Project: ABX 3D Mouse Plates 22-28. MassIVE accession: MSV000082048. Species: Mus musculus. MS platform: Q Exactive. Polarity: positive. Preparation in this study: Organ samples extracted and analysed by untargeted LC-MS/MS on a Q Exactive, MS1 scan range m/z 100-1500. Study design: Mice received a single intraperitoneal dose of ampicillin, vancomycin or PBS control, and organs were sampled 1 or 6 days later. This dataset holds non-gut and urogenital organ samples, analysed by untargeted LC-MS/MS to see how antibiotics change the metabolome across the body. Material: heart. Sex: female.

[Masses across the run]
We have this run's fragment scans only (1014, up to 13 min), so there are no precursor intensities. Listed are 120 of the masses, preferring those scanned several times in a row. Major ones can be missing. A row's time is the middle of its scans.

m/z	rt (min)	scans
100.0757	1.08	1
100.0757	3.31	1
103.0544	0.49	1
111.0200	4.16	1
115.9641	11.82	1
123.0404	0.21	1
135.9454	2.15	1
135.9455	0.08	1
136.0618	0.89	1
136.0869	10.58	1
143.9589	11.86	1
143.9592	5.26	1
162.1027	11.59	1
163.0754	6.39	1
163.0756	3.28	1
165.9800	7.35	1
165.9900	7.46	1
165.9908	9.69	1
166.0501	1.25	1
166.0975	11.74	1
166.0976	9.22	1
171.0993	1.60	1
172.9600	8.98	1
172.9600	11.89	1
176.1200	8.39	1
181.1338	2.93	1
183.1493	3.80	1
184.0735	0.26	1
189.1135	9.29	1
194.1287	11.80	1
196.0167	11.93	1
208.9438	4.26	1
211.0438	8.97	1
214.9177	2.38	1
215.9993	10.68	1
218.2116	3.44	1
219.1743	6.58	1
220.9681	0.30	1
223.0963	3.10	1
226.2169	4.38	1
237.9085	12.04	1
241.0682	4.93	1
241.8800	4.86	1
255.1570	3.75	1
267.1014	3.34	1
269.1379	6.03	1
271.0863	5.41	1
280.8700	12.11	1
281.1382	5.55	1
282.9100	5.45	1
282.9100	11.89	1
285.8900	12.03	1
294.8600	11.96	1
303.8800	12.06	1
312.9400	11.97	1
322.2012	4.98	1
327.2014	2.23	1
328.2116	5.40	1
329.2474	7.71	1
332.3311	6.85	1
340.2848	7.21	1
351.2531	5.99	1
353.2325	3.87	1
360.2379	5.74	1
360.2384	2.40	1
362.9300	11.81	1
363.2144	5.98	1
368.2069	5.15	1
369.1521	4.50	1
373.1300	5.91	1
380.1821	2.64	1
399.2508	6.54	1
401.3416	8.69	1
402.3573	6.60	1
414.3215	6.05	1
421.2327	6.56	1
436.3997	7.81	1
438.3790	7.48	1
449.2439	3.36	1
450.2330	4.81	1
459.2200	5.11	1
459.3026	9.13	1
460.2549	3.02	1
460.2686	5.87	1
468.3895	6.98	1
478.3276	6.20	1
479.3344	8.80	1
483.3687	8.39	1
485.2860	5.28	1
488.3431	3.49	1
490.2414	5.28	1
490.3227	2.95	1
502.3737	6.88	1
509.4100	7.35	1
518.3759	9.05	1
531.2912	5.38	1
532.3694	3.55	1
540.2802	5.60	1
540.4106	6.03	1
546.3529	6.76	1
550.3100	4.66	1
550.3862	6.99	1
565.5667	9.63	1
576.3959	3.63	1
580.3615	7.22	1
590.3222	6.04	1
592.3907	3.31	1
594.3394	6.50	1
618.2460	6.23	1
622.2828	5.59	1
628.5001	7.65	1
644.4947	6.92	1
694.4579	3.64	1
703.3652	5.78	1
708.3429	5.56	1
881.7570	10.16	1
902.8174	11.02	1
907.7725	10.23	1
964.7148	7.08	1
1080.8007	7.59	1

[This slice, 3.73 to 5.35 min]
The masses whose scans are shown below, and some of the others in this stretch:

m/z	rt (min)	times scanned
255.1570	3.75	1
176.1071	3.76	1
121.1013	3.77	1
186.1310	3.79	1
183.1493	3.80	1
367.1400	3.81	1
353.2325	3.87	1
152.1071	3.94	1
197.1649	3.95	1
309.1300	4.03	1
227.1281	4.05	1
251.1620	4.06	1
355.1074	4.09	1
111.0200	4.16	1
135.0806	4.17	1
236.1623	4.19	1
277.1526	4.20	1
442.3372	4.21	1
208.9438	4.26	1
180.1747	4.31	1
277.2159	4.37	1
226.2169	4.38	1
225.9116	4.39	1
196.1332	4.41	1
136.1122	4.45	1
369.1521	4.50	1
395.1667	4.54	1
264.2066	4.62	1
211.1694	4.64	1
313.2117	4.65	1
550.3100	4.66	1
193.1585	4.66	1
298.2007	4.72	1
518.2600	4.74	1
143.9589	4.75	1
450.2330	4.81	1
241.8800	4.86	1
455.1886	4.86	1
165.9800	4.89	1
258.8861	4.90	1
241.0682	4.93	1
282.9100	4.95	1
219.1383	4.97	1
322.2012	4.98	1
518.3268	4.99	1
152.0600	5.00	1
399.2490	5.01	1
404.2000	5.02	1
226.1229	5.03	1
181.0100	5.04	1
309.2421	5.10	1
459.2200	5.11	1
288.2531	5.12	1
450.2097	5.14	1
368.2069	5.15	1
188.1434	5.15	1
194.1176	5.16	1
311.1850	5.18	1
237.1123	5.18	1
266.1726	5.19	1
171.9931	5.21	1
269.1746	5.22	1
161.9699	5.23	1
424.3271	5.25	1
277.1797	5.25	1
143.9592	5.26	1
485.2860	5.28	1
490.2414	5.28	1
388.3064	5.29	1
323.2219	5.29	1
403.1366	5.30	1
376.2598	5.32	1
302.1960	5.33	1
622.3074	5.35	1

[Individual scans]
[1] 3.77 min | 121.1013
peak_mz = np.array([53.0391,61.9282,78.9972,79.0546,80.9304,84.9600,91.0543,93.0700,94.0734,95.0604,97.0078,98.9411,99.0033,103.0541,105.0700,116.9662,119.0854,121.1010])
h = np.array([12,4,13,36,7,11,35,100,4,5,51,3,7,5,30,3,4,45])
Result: Composition C9H13+; not identified further. Confidence 1.00.

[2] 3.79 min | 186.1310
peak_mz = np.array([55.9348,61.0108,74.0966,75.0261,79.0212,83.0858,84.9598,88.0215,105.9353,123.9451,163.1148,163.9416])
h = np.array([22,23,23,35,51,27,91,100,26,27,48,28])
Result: Low-mass fragments fit 83.0858 C6H11+, 74.0966 C4H12N+.

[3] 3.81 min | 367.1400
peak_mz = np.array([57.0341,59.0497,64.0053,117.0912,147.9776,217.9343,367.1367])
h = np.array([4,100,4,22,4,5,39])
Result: Low-mass fragments fit 117.0912 C6H13O2+, 59.0497 C3H7O+.

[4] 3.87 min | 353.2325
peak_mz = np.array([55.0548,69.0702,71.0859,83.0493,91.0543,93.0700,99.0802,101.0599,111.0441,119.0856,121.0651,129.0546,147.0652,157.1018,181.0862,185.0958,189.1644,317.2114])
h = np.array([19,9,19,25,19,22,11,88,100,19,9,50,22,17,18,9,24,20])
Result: Composition C20H33O5+; not identified further. Confidence 1.00.

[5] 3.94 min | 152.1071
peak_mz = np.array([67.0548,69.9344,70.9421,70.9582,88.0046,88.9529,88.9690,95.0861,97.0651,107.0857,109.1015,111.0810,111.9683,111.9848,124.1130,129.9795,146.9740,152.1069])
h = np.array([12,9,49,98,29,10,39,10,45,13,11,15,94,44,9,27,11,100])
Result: Mass differences fit HNCO to 109.1015, CH3NO to 107.0857. Composition C9H14NO+; not identified further. This ion alone may not settle the call. Some main peaks are unassigned, so the spectrum may be mixed.

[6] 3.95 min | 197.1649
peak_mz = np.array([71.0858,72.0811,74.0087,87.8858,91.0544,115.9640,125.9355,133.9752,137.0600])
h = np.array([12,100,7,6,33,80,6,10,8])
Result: Ion formula probably C11H21N2O+. Confidence 0.62.

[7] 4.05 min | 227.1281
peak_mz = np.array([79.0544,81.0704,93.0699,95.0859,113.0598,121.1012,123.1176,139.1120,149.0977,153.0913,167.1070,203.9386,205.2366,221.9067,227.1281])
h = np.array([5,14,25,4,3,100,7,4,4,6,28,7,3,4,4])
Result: C12H19O4+; most likely C12H18O4 as [M+H]+. No structure assigned. Confidence 0.97.
Candidates for C12H18O4 [M+H]+, with the chance of each:
- CC(=O)OC1CC2C(=O)OC(C)C2CC1C 0.08
- CC(=O)OCC12CCC(C)(C(=O)O1)C2(C)C 0.06
- not listed 0.86

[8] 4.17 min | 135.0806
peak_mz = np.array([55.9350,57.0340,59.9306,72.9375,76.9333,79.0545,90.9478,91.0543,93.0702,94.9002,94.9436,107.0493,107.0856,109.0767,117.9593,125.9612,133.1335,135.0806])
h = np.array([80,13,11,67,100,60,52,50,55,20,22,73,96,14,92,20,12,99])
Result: Mass differences fit CO to 107.0856, C2H4 to 107.0493, C2H2O to 93.0702, C6H6 to 57.0340. Low-mass fragments fit 107.0856 C8H11+, 107.0493 C7H7O+, 93.0702 C7H9+, 91.0543 C7H7+, 79.0545 C6H7+.

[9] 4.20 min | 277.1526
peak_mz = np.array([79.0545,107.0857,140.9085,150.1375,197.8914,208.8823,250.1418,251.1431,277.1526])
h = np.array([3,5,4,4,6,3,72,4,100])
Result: Mass differences fit HCN to 250.1418. Low-mass fragments fit 107.0857 C8H11+.

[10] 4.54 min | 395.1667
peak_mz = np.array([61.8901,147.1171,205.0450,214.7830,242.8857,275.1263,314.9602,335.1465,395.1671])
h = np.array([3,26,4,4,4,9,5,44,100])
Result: Mass differences fit C2H4O2 to 335.1465. Ion formula probably C18H28NaO8+. This scan alone may not settle the call. Confidence 0.87.

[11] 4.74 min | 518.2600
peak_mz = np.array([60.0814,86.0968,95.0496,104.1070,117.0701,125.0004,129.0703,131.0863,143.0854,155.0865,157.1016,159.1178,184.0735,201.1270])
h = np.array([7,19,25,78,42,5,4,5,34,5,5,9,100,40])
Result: Low-mass fragments fit 143.0854 C11H11+, 117.0701 C9H9+, 104.1070 C5H14NO+, 95.0496 C6H7O+, 86.0968 C5H12N+.

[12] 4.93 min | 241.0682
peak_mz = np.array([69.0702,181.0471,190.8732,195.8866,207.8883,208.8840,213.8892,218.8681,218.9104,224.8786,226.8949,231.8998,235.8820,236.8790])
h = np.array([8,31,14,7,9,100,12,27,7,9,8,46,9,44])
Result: Mass differences fit C2H4O2 to 181.0471. Composition C9H14NaO6+; not identified further. Some main peaks are unassigned, so the spectrum may be mixed.

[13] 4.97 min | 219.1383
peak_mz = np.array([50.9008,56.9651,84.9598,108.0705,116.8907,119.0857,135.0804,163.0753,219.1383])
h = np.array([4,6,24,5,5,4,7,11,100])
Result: Mass differences fit C4H8 to 163.0753. Composition C14H19O2+; not identified further. This scan alone may not settle the call.

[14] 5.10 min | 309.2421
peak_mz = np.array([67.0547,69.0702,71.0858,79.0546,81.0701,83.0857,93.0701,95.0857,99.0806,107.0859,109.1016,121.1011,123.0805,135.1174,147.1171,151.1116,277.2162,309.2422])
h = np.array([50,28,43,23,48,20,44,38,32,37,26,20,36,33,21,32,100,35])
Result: Mass differences fit CH4O to 277.2162. Tentatively the lipid FA 18:3;O methyl ester (C19H32O3, [M+H]+). Confidence 0.63.

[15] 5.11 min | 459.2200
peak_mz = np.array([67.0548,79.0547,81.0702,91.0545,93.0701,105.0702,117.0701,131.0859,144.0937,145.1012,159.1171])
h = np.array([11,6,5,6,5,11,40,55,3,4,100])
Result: Ion formula probably C22H35O10+. Confidence 0.62.

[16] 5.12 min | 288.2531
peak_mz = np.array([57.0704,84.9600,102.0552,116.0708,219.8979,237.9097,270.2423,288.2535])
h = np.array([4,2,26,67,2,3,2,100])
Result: [M+H]+ of C16H33NO3; probably 2-(dodecylamino)-3-hydroxybutanoic acid, CCCCCCCCCCCCNC(C(=O)O)C(C)O or a near isomer. Confidence 0.78.
Candidates for C16H33NO3 [M+H]+, with the chance of each:
- 2-(dodecylamino)-3-hydroxybutanoic acid, CCCCCCCCCCCCNC(C(=O)O)C(C)O 0.35
- 3-[2-hydroxydodecyl(methyl)amino]propanoic acid, CCCCCCCCCCC(O)CN(C)CCC(=O)O 0.06
- not listed 0.59

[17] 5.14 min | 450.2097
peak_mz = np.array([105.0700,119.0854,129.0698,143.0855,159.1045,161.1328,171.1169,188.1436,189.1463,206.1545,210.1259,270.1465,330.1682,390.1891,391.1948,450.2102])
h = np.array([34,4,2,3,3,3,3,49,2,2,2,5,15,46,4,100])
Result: Mass differences fit C2H4O2 to 390.1891, C6H12O6 to 270.1465. Low-mass fragments fit 171.1169 C13H15+, 161.1328 C12H17+, 143.0855 C11H11+, 119.0854 C9H11+, 105.0700 C8H9+. Tentative formulas, best first: C21H33NNaO8+, score 0.17.

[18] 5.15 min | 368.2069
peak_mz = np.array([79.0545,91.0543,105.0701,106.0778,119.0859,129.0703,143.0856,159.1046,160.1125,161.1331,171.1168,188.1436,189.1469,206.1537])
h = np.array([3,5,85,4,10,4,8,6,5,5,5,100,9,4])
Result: Mass differences fit C6H12O6 to 188.1436. Ion formula probably C19H30NO6+. Confidence 0.82.

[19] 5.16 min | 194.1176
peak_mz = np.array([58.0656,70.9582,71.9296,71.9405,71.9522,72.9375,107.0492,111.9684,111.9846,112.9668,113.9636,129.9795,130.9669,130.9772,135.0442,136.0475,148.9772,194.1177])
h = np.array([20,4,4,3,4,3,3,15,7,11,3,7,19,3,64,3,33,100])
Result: Mass differences fit C3H9N to 135.0442. Tentatively (4-carboxyphenyl)methyl-trimethylazanium, C[N+](C)(C)Cc1ccc(C(=O)O)cc1 (C11H16NO2, [M]+).

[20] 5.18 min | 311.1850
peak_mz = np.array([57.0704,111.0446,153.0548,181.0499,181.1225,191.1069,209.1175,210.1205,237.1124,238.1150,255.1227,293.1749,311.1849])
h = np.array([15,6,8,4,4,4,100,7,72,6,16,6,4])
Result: Mass differences fit C4H8 to 255.1227. C17H27O5+; most likely C17H26O5 as [M+H]+. No structure assigned. Confidence 0.83.

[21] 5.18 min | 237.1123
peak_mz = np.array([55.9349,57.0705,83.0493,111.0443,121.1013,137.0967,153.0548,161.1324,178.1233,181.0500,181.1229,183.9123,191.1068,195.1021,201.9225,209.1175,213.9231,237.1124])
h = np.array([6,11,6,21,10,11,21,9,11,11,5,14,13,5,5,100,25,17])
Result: Composition C13H17O4+; not identified further. Confidence 0.98.

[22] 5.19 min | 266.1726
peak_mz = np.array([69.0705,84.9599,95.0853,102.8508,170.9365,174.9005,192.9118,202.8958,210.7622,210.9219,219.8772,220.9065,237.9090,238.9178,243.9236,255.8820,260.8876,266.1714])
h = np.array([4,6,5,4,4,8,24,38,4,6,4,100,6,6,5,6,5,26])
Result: Likely inorganic or metal-containing ion. Confidence 0.80.

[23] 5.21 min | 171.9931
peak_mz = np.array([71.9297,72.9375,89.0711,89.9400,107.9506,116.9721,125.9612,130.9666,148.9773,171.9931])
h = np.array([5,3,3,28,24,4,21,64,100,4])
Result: Likely inorganic or metal-containing ion. Confidence 0.80.

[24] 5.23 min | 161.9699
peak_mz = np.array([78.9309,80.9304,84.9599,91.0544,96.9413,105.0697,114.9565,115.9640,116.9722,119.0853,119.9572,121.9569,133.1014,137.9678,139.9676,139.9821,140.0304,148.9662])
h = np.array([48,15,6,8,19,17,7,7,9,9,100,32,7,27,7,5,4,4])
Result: Likely inorganic or metal-containing ion. Confidence 0.80.

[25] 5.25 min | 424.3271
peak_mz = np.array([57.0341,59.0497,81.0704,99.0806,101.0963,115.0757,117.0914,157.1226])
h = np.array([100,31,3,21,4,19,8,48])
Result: Tentatively C=CCOCC(C)OCC(C)OCC(C)OCC(C)OCC(C)OCC(C)O (C21H42O7, [M+NH4]+). Confidence 0.62.
Candidates for C21H42O7 [M+NH4]+, with the chance of each:
- C=CCOCC(C)OCC(C)OCC(C)OCC(C)OCC(C)OCC(C)O 0.62
- C=CCOC(C)COC(C)COC(C)COC(C)COC(C)COC(C)CO (in silico) 0.03
- not listed 0.35

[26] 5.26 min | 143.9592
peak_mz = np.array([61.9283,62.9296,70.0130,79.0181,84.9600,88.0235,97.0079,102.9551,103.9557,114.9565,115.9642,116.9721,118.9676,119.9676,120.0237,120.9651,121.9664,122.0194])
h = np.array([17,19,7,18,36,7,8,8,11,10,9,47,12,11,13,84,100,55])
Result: Likely inorganic or metal-containing ion. Confidence 0.80.

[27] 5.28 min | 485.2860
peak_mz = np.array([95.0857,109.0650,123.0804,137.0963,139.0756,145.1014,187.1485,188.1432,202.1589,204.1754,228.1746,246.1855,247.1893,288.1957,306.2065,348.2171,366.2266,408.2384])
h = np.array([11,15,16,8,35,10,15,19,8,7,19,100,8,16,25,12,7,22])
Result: C24H41N2O8+; most likely C24H37NO8 as [M+NH4]+. No structure assigned. Confidence 0.78.

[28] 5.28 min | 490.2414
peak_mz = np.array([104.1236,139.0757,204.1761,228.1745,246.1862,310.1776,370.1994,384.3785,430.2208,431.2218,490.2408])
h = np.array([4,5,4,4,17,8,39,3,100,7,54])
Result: Elutes with scan 27, and together they fit one molecule, C24H37NO8, as [M+NH4]+ there and [M+Na]+ here. So this ion is probably C24H37NNaO8+.

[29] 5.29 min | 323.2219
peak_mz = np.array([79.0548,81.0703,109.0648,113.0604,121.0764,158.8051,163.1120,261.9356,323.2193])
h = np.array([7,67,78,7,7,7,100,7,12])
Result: Composition C19H31O4+; not identified further. This scan alone may not settle the call. Confidence 0.90.

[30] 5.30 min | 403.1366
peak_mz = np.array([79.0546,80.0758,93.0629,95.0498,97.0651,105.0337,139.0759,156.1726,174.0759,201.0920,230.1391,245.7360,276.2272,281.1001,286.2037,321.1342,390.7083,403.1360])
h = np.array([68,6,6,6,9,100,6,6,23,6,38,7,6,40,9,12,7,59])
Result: C19H24NaO8+; most likely C19H24O8 as [M+Na]+. No structure assigned. Confidence 0.96.
Candidates for C19H24O8 [M+Na]+, with the chance of each:
- CC(=O)OCC(CCOC(=O)c1ccccc1)(COC(C)=O)COC(C)=O (in silico) 0.13
- COC(C=CC(OC(C)=O)C(COC(C)=O)OC(=O)c1ccccc1)OC 0.03
- not listed 0.84

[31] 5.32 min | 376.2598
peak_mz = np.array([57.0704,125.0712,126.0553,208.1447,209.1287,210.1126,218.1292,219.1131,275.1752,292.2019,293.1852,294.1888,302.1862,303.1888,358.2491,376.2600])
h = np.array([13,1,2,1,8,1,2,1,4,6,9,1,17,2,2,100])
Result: Mass differences fit H2O to 358.2491. Likely CC(C)(C)C(=O)Nc1cc(NC(=O)C(C)(C)C)cc(NC(=O)C(C)(C)C)c1 (C21H33N3O3, [M+H]+). Confidence 0.75. Class: Benzene and substituted derivatives.
Candidates for C21H33N3O3 [M+H]+, with the chance of each:
- CC(C)(C)C(=O)Nc1cc(NC(=O)C(C)(C)C)cc(NC(=O)C(C)(C)C)c1 0.75
- not listed 0.25

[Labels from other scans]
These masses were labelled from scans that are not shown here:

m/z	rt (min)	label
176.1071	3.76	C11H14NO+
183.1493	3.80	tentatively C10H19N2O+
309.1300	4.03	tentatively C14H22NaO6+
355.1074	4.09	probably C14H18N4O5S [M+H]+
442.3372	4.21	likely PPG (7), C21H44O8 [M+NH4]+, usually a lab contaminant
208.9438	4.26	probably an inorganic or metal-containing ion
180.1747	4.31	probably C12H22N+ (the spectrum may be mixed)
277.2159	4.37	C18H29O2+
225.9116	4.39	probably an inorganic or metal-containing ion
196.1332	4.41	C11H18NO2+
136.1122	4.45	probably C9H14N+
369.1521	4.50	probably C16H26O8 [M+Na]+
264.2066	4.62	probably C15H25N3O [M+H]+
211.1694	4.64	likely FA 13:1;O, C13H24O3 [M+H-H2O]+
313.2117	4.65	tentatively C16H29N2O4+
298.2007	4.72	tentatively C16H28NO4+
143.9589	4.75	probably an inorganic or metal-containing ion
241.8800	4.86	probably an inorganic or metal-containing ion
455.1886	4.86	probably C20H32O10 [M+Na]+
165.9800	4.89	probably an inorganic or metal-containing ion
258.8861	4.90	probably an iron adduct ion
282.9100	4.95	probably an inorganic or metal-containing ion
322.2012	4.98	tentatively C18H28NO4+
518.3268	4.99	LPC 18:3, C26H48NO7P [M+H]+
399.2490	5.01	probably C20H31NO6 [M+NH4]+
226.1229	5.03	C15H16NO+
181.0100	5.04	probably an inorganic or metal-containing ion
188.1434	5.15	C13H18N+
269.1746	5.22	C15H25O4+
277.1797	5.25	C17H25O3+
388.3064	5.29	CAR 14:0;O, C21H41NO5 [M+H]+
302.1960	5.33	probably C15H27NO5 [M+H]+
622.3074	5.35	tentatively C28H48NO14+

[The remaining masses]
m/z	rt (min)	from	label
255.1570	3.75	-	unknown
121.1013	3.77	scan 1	C9H13+
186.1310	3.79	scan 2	unknown
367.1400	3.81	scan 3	unknown
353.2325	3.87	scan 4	C20H33O5+
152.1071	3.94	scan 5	probably C9H14NO+ (the spectrum may be mixed)
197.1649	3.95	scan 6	tentatively C11H21N2O+
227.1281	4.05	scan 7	probably C12H18O4 [M+H]+
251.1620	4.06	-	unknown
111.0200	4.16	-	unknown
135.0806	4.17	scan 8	unknown
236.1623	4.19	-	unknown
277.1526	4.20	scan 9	unknown
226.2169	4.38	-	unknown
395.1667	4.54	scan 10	tentatively C18H28NaO8+
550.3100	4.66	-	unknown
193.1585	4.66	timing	probably [M+H-2H2O]+ of the molecule that gives 211.1694 (likely FA 13:1;O)
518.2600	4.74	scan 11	unknown
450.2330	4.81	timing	probably [M+NH4]+ of the molecule that gives 455.1886 (C20H32O10)
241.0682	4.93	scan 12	probably C9H14NaO6+ (the spectrum may be mixed)
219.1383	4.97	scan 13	probably C14H19O2+
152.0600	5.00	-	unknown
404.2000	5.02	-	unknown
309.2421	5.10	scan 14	tentatively FA 18:3;O methyl ester, C19H32O3 [M+H]+
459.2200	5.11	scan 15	tentatively C22H35O10+
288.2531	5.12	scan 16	likely 2-(dodecylamino)-3-hydroxybutanoic acid or an isomer, C16H33NO3 [M+H]+
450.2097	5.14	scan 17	unknown
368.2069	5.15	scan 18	tentatively C19H30NO6+
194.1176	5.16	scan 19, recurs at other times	tentatively (4-carboxyphenyl)methyl-trimethylazanium, C11H16NO2 [M]+, usually a lab contaminant (perhaps background, or a peak's tail)
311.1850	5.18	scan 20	probably C17H26O5 [M+H]+
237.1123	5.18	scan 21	C13H17O4+
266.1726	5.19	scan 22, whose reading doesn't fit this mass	unknown
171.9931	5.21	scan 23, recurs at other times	probably an inorganic or metal-containing ion (perhaps background, or a peak's tail)
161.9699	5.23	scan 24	probably an inorganic or metal-containing ion
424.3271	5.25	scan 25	tentatively C=CCOCC(C)OCC(C)OCC(C)OCC(C)OCC(C)OCC(C)O, C21H42O7 [M+NH4]+, usually a lab contaminant
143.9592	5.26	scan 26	probably an inorganic or metal-containing ion
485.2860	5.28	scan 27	probably C24H37NO8 [M+NH4]+
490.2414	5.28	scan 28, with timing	probably [M+Na]+ of the molecule that gives 485.2860 (C24H37NO8)
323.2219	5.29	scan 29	probably C19H31O4+
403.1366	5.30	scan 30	probably C19H24O8 [M+Na]+
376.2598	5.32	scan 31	likely CC(C)(C)C(=O)Nc1cc(NC(=O)C(C)(C)C)cc(NC(=O)C(C)(C)C)c1, C21H33N3O3 [M+H]+, usually a lab contaminant

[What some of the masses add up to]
- At 4.64 min, 2 masses probably come from one molecule, likely FA 13:1;O (C13H24O3): 211.1694 [M+H-H2O]+ and 193.1585 [M+H-2H2O]+.
- At 4.86 min, 2 masses probably come from one molecule, C20H32O10: 455.1886 [M+Na]+ and 450.2330 [M+NH4]+.
- At 5.28 min, 2 masses probably come from one molecule, C24H37NO8: 485.2860 [M+NH4]+ and 490.2414 [M+Na]+.